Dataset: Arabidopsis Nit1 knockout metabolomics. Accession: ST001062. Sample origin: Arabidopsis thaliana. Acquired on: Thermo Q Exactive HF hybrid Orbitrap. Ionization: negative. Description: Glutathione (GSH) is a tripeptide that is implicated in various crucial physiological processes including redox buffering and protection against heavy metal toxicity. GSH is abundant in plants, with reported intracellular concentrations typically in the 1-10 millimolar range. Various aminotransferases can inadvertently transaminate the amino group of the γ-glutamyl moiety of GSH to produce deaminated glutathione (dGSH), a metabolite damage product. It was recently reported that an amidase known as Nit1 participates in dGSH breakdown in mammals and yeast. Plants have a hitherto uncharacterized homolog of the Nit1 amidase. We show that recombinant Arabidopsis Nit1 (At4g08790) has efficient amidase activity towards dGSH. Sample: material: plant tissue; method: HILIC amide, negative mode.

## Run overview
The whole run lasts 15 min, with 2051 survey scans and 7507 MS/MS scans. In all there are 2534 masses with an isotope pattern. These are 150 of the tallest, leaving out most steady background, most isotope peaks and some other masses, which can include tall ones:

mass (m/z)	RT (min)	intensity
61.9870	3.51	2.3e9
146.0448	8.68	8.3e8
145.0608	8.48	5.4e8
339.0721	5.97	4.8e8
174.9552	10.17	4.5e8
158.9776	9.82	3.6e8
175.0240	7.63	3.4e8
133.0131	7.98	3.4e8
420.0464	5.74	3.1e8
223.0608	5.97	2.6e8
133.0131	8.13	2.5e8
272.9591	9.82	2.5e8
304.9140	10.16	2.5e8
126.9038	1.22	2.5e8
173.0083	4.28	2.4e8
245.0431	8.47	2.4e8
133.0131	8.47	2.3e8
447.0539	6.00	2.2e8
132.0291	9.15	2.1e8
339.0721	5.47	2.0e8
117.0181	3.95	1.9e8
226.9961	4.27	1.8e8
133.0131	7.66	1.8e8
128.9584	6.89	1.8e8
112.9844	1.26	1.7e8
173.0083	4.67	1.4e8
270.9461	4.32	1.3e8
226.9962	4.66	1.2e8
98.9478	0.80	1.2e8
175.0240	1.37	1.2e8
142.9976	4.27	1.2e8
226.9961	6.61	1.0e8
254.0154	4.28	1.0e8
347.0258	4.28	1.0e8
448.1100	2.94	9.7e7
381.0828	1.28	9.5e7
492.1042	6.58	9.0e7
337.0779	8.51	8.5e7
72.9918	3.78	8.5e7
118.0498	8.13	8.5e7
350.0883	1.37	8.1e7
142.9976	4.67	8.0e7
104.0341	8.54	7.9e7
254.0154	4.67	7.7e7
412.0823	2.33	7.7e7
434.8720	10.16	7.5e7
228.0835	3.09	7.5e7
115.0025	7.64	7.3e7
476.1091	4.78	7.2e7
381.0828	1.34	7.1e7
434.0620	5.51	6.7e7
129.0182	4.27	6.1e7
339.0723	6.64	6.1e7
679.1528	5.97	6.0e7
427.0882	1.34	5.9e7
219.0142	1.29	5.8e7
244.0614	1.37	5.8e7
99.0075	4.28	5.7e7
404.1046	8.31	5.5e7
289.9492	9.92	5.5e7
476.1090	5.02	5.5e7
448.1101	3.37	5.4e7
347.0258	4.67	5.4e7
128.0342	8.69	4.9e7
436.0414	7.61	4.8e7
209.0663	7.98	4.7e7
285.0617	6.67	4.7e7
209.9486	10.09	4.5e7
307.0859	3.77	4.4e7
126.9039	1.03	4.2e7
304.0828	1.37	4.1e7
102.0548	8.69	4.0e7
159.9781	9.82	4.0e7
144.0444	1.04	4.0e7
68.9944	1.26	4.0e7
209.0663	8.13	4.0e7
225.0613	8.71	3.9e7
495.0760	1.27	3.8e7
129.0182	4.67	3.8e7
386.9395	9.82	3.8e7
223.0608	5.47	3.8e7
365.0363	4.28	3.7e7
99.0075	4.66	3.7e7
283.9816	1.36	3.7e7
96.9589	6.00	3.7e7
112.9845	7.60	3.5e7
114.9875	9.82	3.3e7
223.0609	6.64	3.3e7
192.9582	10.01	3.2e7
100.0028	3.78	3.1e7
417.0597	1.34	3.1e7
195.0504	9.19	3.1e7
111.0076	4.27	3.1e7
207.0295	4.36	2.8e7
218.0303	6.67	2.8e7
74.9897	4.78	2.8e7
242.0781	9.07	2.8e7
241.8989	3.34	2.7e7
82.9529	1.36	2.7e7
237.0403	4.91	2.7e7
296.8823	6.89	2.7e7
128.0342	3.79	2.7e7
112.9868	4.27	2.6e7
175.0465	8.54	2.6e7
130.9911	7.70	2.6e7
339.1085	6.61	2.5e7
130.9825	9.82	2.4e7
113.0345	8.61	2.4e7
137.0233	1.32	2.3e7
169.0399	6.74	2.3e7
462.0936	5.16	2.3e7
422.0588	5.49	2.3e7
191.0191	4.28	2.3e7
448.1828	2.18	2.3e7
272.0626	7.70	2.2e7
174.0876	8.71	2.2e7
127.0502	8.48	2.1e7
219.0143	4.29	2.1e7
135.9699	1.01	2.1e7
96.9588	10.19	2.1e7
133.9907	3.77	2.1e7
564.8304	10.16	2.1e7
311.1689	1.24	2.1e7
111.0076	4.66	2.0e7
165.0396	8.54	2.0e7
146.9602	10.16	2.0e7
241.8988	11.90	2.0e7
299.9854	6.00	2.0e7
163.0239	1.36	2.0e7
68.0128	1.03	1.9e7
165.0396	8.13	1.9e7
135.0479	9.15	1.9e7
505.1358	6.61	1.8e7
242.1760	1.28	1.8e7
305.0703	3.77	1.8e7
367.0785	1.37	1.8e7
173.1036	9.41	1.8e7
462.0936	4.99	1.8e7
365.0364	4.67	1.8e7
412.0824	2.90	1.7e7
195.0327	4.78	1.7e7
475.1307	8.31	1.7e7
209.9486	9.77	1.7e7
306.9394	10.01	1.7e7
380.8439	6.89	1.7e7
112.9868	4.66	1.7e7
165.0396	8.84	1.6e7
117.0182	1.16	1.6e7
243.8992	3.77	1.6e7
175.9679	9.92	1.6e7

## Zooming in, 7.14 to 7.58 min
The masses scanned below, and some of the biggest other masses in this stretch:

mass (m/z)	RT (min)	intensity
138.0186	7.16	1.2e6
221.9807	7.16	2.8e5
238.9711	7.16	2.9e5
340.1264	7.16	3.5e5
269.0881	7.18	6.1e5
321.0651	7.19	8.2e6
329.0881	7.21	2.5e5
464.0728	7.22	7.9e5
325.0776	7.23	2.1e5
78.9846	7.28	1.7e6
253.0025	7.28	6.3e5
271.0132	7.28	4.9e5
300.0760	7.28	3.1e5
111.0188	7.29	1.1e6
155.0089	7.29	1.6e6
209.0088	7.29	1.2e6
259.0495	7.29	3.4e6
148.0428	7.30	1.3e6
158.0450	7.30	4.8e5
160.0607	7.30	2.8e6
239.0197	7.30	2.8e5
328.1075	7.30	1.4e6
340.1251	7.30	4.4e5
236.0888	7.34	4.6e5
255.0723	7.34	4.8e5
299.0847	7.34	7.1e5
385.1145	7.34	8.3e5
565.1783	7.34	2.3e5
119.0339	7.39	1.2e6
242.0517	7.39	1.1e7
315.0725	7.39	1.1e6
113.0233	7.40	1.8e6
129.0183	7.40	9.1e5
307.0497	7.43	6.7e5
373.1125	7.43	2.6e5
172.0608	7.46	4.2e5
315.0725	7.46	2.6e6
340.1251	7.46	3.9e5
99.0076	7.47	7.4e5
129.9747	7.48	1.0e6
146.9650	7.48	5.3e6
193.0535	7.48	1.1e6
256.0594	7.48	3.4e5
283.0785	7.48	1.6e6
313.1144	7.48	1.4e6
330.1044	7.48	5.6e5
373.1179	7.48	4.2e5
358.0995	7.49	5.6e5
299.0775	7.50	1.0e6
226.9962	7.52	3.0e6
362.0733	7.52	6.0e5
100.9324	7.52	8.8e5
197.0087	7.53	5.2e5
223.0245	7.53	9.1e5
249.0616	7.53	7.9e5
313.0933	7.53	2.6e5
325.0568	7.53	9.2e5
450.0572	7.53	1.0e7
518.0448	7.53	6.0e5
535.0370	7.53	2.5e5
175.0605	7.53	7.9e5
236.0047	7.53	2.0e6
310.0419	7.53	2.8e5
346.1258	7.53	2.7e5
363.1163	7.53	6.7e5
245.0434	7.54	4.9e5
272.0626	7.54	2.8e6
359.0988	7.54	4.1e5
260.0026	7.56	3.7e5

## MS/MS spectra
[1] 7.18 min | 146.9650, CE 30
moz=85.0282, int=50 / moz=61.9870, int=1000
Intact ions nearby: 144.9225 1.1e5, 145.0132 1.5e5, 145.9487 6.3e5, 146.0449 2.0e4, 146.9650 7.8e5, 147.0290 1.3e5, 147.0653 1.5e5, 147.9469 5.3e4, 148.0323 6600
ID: Reads as inorganic or metal-containing ion. This scan alone may not settle the call.

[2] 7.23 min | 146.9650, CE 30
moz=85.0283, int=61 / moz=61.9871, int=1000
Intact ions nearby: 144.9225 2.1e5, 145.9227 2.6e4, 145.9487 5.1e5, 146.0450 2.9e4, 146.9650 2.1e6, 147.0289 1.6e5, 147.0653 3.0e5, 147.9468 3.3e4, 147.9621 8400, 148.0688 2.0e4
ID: Reads as inorganic or metal-containing ion. This scan alone may not settle the call.

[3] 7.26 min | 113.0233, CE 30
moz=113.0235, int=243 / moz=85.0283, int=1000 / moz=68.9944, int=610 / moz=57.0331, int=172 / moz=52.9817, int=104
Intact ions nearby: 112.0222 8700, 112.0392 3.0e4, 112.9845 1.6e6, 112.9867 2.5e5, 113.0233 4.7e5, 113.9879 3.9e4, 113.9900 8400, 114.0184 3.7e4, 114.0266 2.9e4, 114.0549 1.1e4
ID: C5H5O3-; most likely C5H6O3 as [M-H]-. No structure assigned. The spectrum may be mixed.
Structure candidates for C5H6O3 [M-H]-, most likely first:
- CC1=C(O)C(=O)CO1, p=0.39
- 2-methyloxolane-3,4-dione, CC1OCC(=O)C1=O, p=0.06
- 3-hydroxy-2H-pyran-5-one, O=C1C=C(O)COC1, p=0.04
- other, p=0.51
Assigned peaks:
- 57.0331 C3H5O-
- 85.0283 C4H5O2-
- 113.0235 precursor

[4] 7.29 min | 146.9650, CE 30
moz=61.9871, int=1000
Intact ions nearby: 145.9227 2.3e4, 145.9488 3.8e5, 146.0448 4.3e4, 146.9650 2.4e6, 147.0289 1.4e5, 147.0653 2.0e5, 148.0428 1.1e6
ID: Reads as inorganic or metal-containing ion. This scan alone may not settle the call.

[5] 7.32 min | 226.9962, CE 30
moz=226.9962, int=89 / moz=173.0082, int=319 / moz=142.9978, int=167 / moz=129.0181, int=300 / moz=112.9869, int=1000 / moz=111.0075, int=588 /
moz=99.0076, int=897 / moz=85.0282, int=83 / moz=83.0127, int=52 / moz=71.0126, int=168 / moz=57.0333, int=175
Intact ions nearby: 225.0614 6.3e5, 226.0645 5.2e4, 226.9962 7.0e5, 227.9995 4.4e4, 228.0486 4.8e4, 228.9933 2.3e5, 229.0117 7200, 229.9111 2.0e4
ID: C6H8ClO7-; most likely C6H9ClO7 as [M-H]-. No structure assigned.
Structure candidates, most likely first:
- O=C1OC(C(O)CO)C2(O)OC12O as [M+Cl]-, p=0.08
- 5-[(1S)-1,2-dihydroxyethyl]-4-hydroperoxyoxolane-2,3-dione, O=C1OC(C(O)CO)C(OO)C1=O as [M+Cl]-, p=0.07
- 5-[(1S)-1,2-dihydroxyethyl]-3,3-dihydroxyoxolane-2,4-dione, O=C1OC(C(O)CO)C(=O)C1(O)O as [M+Cl]-, p=0.06
- O=C(O)C(O)C(O)C(Cl)C(O)C(=O)O as [M-H]- (in silico), p=0.04
- other, p=0.75
Assigned peaks:
- 57.0333 C3H5O-
- 71.0126 C3H3O2-
- 83.0127 C4H3O2-
- 85.0282 C4H5O2-
- 99.0076 C4H3O3-
- 111.0075 C5H3O3-
- 112.9869 C4HO4-
- 129.0181 C5H5O4-
- 142.9978 C5H3O5-
- 173.0082 C6H5O6-
- 226.9962 precursor

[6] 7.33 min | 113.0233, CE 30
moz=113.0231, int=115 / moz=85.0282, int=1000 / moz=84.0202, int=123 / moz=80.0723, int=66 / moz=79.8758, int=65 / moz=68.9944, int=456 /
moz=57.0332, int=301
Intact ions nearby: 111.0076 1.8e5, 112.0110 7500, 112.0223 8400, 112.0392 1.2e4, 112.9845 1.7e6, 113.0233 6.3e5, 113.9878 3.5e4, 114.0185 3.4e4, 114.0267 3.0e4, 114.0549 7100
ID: C5H5O3-; most likely C5H6O3 as [M-H]-. No structure assigned. The spectrum may be mixed.
Structure candidates for C5H6O3 [M-H]-, most likely first:
- CC1=C(O)C(=O)CO1, p=0.39
- 2-methyloxolane-3,4-dione, CC1OCC(=O)C1=O, p=0.06
- 3-hydroxy-2H-pyran-5-one, O=C1C=C(O)COC1, p=0.04
- other, p=0.51
Assigned peaks:
- 57.0332 C3H5O-
- 85.0282 C4H5O2-
- 113.0231 precursor

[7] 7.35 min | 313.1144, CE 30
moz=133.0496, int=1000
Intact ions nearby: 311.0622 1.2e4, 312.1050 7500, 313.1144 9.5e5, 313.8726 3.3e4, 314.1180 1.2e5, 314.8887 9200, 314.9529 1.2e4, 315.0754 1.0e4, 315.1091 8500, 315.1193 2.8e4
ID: Tentative composition C11H21O10-.
Assigned peaks:
- 133.0496 C5H9O4-

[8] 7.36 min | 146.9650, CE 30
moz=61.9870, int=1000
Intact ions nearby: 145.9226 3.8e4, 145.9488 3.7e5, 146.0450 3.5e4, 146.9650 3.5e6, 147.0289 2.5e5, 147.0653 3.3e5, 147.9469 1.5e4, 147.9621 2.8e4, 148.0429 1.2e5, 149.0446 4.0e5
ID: Reads as inorganic or metal-containing ion. This scan alone may not settle the call.

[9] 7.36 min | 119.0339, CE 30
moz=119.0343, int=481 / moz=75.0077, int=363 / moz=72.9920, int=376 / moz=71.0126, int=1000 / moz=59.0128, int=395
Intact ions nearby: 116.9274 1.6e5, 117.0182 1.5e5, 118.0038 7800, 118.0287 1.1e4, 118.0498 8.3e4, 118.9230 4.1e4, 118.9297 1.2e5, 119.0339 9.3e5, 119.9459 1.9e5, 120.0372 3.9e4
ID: Composition C4H7O4-; not identified further. Likely class: Organooxygen compounds.
Assigned peaks:
- 59.0128 C2H3O2-
- 71.0126 C3H3O2-
- 72.9920 C2HO3-
- 75.0077 C2H3O3-
- 119.0343 precursor

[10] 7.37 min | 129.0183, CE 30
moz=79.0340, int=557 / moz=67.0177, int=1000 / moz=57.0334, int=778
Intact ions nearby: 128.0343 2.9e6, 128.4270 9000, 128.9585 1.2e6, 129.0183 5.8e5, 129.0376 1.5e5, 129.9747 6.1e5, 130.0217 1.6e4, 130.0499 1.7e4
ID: Composition C5H5O4-; not identified further. This scan alone may not settle the call. The spectrum may be mixed.
Assigned peaks:
- 57.0334 C3H5O-
- 67.0177 C4H3O-

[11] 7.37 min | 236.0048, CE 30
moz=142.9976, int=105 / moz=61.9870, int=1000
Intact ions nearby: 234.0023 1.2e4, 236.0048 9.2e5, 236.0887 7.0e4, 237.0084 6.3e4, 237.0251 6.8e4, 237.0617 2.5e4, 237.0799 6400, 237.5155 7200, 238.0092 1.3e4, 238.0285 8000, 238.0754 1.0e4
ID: Ranked ion formulas (unconfirmed): C6H6NO9- 0.65; C7H10NO4S2- 0.35.

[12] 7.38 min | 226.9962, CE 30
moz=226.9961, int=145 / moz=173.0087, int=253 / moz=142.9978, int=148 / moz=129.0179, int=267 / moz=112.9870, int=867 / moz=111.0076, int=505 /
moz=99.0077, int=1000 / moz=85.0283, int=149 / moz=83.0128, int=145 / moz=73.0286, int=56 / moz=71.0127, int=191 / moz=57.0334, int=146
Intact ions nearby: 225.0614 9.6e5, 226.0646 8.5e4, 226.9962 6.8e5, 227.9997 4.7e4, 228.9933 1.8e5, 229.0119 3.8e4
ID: C6H8ClO7-; most likely C6H9ClO7 as [M-H]-. No structure assigned.
Structure candidates, most likely first:
- O=C1OC(C(O)CO)C2(O)OC12O as [M+Cl]-, p=0.08
- 5-[(1S)-1,2-dihydroxyethyl]-4-hydroperoxyoxolane-2,3-dione, O=C1OC(C(O)CO)C(OO)C1=O as [M+Cl]-, p=0.07
- 5-[(1S)-1,2-dihydroxyethyl]-3,3-dihydroxyoxolane-2,4-dione, O=C1OC(C(O)CO)C(=O)C1(O)O as [M+Cl]-, p=0.06
- O=C(O)C(O)C(O)C(Cl)C(O)C(=O)O as [M-H]- (in silico), p=0.04
- other, p=0.75
Assigned peaks:
- 57.0334 C3H5O-
- 71.0127 C3H3O2-
- 73.0286 C3H5O2-
- 83.0128 C4H3O2-
- 85.0283 C4H5O2-
- 99.0077 C4H3O3-
- 111.0076 C5H3O3-
- 112.9870 C4HO4-
- 129.0179 C5H5O4-
- 142.9978 C5H3O5-
- 173.0087 C6H5O6-
- 226.9961 precursor

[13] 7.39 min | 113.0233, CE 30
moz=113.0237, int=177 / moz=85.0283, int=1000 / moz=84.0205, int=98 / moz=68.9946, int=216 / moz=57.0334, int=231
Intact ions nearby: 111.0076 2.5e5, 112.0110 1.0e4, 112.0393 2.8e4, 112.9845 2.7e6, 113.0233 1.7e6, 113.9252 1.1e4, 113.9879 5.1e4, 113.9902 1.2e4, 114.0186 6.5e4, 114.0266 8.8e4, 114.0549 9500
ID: C5H5O3-; most likely C5H6O3 as [M-H]-. No structure assigned. The spectrum may be mixed.
Structure candidates for C5H6O3 [M-H]-, most likely first:
- CC1=C(O)C(=O)CO1, p=0.39
- 2-methyloxolane-3,4-dione, CC1OCC(=O)C1=O, p=0.06
- 3-hydroxy-2H-pyran-5-one, O=C1C=C(O)COC1, p=0.04
- other, p=0.51
Assigned peaks:
- 57.0334 C3H5O-
- 85.0283 C4H5O2-
- 113.0237 precursor

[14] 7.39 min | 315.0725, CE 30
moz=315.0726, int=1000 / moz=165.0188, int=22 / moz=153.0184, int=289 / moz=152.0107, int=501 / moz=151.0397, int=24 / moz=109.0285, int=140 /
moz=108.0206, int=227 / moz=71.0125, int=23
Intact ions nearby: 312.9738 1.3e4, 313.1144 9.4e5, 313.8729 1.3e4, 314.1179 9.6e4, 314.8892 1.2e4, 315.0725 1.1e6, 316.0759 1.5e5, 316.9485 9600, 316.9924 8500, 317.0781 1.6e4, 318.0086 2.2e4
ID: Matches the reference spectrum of gentisic acid 5-O-beta-glucoside. Formula C13H16O9, ion [M-H]-, structure O=C(O)c1cc(OC2OC(CO)C(O)C(O)C2O)ccc1O. Stereochemistry is not determined. Belongs to Organic oxygen compounds > Organooxygen compounds.
Assigned peaks:
- 71.0125 C3H3O2-
- 108.0206 C6H4O2-•
- 109.0285 C6H5O2-
- 151.0397 C8H7O3-
- 152.0107 C7H4O4-•
- 153.0184 C7H5O4-
- 165.0188 C8H5O4-
- 315.0726 precursor

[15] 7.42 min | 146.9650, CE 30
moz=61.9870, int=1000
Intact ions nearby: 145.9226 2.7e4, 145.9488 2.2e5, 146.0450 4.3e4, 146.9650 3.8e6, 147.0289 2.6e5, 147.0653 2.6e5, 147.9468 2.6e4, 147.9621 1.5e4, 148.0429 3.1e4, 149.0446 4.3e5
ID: Reads as inorganic or metal-containing ion. This scan alone may not settle the call.

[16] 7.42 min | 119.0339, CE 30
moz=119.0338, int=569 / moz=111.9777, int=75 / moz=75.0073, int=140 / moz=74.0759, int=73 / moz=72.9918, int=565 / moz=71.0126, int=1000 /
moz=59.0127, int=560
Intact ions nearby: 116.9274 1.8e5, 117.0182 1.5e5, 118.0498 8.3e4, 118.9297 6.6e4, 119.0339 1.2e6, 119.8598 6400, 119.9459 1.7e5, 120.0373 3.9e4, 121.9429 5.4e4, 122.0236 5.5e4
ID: The ion at 59.0127 would be the monomer if this is a proton-bound dimer. Precursor loses C2H6O to 72.9918, C2H4O2 to 59.0127. By mass alone: 75.0073 C2H3O3-, 72.9918 C2HO3-, 71.0126 C3H3O2-, 59.0127 C2H3O2-.

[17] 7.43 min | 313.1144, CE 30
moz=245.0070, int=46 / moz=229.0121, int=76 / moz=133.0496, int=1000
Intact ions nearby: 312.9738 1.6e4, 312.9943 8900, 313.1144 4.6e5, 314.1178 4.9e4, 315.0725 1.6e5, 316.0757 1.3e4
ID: Tentative composition C11H21O10-. This scan alone may not settle the call.
Assigned peaks:
- 133.0496 C5H9O4-

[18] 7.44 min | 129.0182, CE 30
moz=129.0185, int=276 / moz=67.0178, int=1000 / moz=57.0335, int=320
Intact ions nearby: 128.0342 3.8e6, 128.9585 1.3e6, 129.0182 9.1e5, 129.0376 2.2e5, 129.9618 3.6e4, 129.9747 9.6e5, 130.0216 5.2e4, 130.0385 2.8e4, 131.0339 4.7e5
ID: Composition C5H5O4-; not identified further. This scan alone may not settle the call. The spectrum may be mixed.
Assigned peaks:
- 57.0335 C3H5O-
- 67.0178 C4H3O-
- 129.0185 precursor

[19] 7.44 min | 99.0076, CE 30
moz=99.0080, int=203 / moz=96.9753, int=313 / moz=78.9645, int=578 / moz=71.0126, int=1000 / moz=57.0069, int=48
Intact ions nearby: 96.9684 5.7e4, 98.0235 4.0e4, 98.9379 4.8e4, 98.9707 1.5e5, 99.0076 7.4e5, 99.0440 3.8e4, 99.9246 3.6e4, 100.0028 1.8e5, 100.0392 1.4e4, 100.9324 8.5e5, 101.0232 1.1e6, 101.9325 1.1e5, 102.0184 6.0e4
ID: Composition C4H3O3-; not identified further.
Assigned peaks:
- 71.0126 C3H3O2-
- 99.0080 precursor

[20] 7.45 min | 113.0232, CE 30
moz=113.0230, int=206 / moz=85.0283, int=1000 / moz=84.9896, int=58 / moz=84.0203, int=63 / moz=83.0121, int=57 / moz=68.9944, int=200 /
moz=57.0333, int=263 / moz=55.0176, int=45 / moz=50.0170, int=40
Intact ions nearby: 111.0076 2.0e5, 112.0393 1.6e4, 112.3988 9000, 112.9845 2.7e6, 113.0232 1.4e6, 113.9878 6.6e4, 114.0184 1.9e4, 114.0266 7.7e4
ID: C5H5O3-; most likely C5H6O3 as [M-H]-. No structure assigned. The spectrum may be mixed.
Structure candidates for C5H6O3 [M-H]-, most likely first:
- CC1=C(O)C(=O)CO1, p=0.39
- 2-methyloxolane-3,4-dione, CC1OCC(=O)C1=O, p=0.06
- 3-hydroxy-2H-pyran-5-one, O=C1C=C(O)COC1, p=0.04
- other, p=0.51
Assigned peaks:
- 55.0176 C3H3O-
- 57.0333 C3H5O-
- 83.0121 C4H3O2-
- 85.0283 C4H5O2-
- 113.0230 precursor

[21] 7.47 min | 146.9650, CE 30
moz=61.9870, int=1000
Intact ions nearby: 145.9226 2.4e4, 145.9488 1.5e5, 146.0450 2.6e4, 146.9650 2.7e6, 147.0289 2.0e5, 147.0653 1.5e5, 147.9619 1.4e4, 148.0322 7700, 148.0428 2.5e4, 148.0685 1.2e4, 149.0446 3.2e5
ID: Reads as inorganic or metal-containing ion. This scan alone may not settle the call.

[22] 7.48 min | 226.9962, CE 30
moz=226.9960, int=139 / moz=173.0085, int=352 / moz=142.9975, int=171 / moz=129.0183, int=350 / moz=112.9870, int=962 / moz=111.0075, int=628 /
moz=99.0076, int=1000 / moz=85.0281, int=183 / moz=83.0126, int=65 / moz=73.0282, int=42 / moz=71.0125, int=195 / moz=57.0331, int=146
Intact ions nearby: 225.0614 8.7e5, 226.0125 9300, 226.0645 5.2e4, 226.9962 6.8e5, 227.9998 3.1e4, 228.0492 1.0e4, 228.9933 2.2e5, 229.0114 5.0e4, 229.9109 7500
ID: C6H8ClO7-; most likely C6H9ClO7 as [M-H]-. No structure assigned.
Structure candidates, most likely first:
- O=C1OC(C(O)CO)C2(O)OC12O as [M+Cl]-, p=0.08
- 5-[(1S)-1,2-dihydroxyethyl]-4-hydroperoxyoxolane-2,3-dione, O=C1OC(C(O)CO)C(OO)C1=O as [M+Cl]-, p=0.07
- 5-[(1S)-1,2-dihydroxyethyl]-3,3-dihydroxyoxolane-2,4-dione, O=C1OC(C(O)CO)C(=O)C1(O)O as [M+Cl]-, p=0.06
- O=C(O)C(O)C(O)C(Cl)C(O)C(=O)O as [M-H]- (in silico), p=0.04
- other, p=0.75
Assigned peaks:
- 57.0331 C3H5O-
- 71.0125 C3H3O2-
- 73.0282 C3H5O2-
- 83.0126 C4H3O2-
- 85.0281 C4H5O2-
- 99.0076 C4H3O3-
- 111.0075 C5H3O3-
- 112.9870 C4HO4-
- 129.0183 C5H5O4-
- 142.9975 C5H3O5-
- 173.0085 C6H5O6-
- 226.9960 precursor

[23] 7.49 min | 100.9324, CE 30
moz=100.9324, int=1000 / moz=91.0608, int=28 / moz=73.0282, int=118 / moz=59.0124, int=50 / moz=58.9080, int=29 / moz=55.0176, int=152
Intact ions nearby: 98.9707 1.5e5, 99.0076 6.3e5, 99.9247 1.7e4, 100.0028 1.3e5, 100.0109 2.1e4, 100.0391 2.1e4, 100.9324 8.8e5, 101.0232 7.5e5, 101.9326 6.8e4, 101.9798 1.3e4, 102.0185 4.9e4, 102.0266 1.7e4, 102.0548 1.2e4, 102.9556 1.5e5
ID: Unassigned.

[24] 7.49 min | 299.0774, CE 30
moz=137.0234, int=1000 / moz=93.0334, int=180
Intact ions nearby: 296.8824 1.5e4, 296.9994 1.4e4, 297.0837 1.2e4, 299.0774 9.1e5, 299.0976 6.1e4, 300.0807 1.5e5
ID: C13H15O8-; most likely C13H16O8 as [M-H]-. No structure assigned. Likely class: Organooxygen compounds.
Structure candidates for C13H16O8 [M-H]-, most likely first:
- Benzoic acid + 1O, O-Hex, O=C(O)c1ccc(OC2OC(CO)C(O)C(O)C2O)cc1, p=0.15
- other, p=0.85
Assigned peaks:
- 93.0334 C6H5O-
- 137.0234 C7H5O3-

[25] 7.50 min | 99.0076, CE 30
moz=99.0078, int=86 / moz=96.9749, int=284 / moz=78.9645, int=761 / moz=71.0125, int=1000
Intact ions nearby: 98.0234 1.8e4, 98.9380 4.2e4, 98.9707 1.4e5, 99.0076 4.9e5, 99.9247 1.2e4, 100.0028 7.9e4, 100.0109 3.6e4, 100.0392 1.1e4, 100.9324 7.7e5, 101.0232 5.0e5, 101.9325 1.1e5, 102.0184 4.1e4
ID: Composition C4H3O3-; not identified further.

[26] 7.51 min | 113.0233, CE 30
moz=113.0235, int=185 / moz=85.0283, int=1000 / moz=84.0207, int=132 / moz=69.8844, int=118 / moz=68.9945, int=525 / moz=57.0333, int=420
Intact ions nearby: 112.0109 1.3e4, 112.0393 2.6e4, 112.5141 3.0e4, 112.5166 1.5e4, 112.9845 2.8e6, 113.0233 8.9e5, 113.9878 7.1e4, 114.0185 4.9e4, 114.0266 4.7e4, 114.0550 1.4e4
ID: C5H5O3-; most likely C5H6O3 as [M-H]-. No structure assigned. The spectrum may be mixed.
Structure candidates for C5H6O3 [M-H]-, most likely first:
- CC1=C(O)C(=O)CO1, p=0.39
- 2-methyloxolane-3,4-dione, CC1OCC(=O)C1=O, p=0.06
- 3-hydroxy-2H-pyran-5-one, O=C1C=C(O)COC1, p=0.04
- other, p=0.51
Assigned peaks:
- 57.0333 C3H5O-
- 85.0283 C4H5O2-
- 113.0235 precursor

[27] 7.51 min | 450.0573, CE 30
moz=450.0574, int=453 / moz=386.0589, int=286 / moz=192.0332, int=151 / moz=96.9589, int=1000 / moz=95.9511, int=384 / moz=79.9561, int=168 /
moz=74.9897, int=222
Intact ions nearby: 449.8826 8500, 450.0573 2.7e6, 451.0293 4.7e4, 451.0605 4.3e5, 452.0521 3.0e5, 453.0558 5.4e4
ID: Putatively (Methylsulfinyl)pentyl glucosinolate (C13H25NO10S3, [M-H]-): OCC1OC(SC(CCCCCS(C)=O)=NOS(=O)(=O)O)C(O)C(O)C1O Regioisomers cannot be ruled out by MS2. (Organooxygen compounds).
Assigned peaks:
- 74.9897 C2H3OS-
- 96.9589 HO4S- hydrogen sulfate
- 192.0332 C6H10NO4S-
- 450.0574 precursor

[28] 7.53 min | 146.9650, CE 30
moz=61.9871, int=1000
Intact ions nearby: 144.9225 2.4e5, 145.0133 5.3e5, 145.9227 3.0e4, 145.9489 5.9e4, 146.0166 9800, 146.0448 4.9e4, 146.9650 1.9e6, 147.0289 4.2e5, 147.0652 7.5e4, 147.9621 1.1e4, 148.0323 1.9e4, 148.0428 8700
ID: Reads as inorganic or metal-containing ion. This scan alone may not settle the call.

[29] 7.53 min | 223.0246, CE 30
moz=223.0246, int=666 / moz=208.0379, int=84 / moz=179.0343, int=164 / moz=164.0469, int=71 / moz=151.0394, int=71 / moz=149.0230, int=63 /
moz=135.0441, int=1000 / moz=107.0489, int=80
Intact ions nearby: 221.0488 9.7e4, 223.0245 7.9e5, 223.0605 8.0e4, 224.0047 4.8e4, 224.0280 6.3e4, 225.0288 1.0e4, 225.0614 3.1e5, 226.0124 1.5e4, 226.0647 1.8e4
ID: C10H7O6-; most likely C10H8O6 as [M-H]-. No structure assigned.
Structure candidates for C10H8O6 [M-H]-, most likely first:
- O=C1OC(=O)C2CC3C(=O)OC(=O)C3CC12, p=0.17
- CC12C(=O)OC(=O)C1C1(C)C(=O)OC(=O)C21, p=0.09
- Herbaric acid, O=C(O)CC1OC(=O)c2c(O)cc(O)cc21, p=0.05
- CC12C(=O)OC(=O)C1CC1C(=O)OC(=O)C12, p=0.03
- other, p=0.66
Assigned peaks:
- 107.0489 C7H7O-
- 135.0441 C8H7O2-
- 149.0230 C8H5O3-
- 151.0394 C8H7O3-
- 179.0343 C9H7O4-
- 223.0246 precursor

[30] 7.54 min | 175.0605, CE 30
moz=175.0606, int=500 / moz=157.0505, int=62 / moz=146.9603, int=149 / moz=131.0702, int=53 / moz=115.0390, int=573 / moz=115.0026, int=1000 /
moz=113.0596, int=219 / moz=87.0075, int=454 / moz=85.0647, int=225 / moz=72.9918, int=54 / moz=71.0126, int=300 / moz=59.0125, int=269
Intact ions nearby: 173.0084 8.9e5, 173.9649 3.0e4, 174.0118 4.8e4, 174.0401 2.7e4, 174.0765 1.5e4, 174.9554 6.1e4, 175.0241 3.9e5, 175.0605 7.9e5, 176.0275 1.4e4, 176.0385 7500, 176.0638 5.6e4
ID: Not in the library, but it fragments like Malic acid (O=C(O)CC(O)C(=O)O) offset by +42.0470 = +C3H6. That gives C7H12O5 ([M-H]-). The formula is firmer than the structure.
Assigned peaks:
- 59.0125 C2H3O2-
- 71.0126 C3H3O2-
- 72.9918 C2HO3-
- 85.0647 C5H9O-
- 87.0075 C3H3O3-
- 113.0596 C6H9O2-
- 115.0026 C4H3O4-
- 115.0390 C5H7O3-
- 131.0702 C6H11O3-
- 175.0606 precursor

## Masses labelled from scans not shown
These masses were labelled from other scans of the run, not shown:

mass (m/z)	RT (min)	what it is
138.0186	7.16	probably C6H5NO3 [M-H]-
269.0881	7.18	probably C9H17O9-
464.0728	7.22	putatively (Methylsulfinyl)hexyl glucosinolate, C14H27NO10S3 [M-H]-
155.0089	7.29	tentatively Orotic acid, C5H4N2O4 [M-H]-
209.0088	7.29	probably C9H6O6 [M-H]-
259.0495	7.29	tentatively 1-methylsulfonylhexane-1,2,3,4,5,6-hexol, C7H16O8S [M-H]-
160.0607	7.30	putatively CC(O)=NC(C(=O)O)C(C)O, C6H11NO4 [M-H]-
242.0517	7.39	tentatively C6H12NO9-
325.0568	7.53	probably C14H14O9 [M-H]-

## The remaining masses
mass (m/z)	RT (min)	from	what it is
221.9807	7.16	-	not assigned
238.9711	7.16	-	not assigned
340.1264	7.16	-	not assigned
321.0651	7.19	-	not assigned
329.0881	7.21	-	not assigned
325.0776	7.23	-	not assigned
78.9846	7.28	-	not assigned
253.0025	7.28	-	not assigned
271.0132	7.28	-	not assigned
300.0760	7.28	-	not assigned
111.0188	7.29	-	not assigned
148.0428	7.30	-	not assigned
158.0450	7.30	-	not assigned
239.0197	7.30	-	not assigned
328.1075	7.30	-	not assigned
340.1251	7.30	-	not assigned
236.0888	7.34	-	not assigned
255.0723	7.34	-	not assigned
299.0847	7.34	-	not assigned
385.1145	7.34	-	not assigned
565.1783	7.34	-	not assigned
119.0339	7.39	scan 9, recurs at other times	C4H7O4- (perhaps background, or a peak's tail)
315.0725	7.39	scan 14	putatively gentisic acid 5-O-beta-glucoside or an isomer, C13H16O9 [M-H]-
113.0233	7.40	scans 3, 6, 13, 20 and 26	probably C5H6O3 [M-H]- (the spectrum may be mixed)
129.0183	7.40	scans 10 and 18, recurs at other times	probably C5H5O4- (the spectrum may be mixed) (perhaps background, or a peak's tail)
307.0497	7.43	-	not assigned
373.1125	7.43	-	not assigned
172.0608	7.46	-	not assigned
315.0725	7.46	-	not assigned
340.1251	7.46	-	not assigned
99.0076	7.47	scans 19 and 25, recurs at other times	C4H3O3- (perhaps background, or a peak's tail)
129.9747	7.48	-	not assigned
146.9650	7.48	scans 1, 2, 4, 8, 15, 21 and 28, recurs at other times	probably an inorganic or metal-containing ion (perhaps background, or a peak's tail)
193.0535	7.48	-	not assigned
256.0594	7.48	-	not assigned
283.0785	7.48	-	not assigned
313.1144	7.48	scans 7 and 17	tentatively C11H21O10-
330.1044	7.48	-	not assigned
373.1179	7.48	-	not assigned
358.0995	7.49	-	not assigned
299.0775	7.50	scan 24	probably C13H16O8 [M-H]-
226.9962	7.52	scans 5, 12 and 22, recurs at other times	probably C6H9ClO7 [M-H]- (perhaps background, or a peak's tail)
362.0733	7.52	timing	probably [M+NO3]- of the molecule that gives 299.0775 (C13H16O8)
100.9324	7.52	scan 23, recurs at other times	not assigned (perhaps background, or a peak's tail)
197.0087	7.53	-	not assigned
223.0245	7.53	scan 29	probably C10H8O6 [M-H]-
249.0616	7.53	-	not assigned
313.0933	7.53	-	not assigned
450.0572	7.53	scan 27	putatively (Methylsulfinyl)pentyl glucosinolate, C13H25NO10S3 [M-H]-
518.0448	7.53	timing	probably [M-H+HCOONa]- of the molecule that gives 450.0572 (putatively (Methylsulfinyl)pentyl glucosinolate)
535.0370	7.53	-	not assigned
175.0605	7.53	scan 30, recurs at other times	probably C7H12O5 [M-H]- (perhaps background, or a peak's tail)
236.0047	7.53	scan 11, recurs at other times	not assigned (perhaps background, or a peak's tail)
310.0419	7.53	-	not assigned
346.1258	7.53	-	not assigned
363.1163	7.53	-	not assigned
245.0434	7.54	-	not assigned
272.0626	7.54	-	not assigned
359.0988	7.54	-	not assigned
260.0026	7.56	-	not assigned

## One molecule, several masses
- At 7.50 min, 2 masses probably come from one molecule, C13H16O8: 299.0775 [M-H]- and 362.0733 [M+NO3]-.
- At 7.53 min, 2 masses probably come from one molecule, putatively (Methylsulfinyl)pentyl glucosinolate (C13H25NO10S3): 450.0572 [M-H]- and 518.0448 [M-H+HCOONa]-.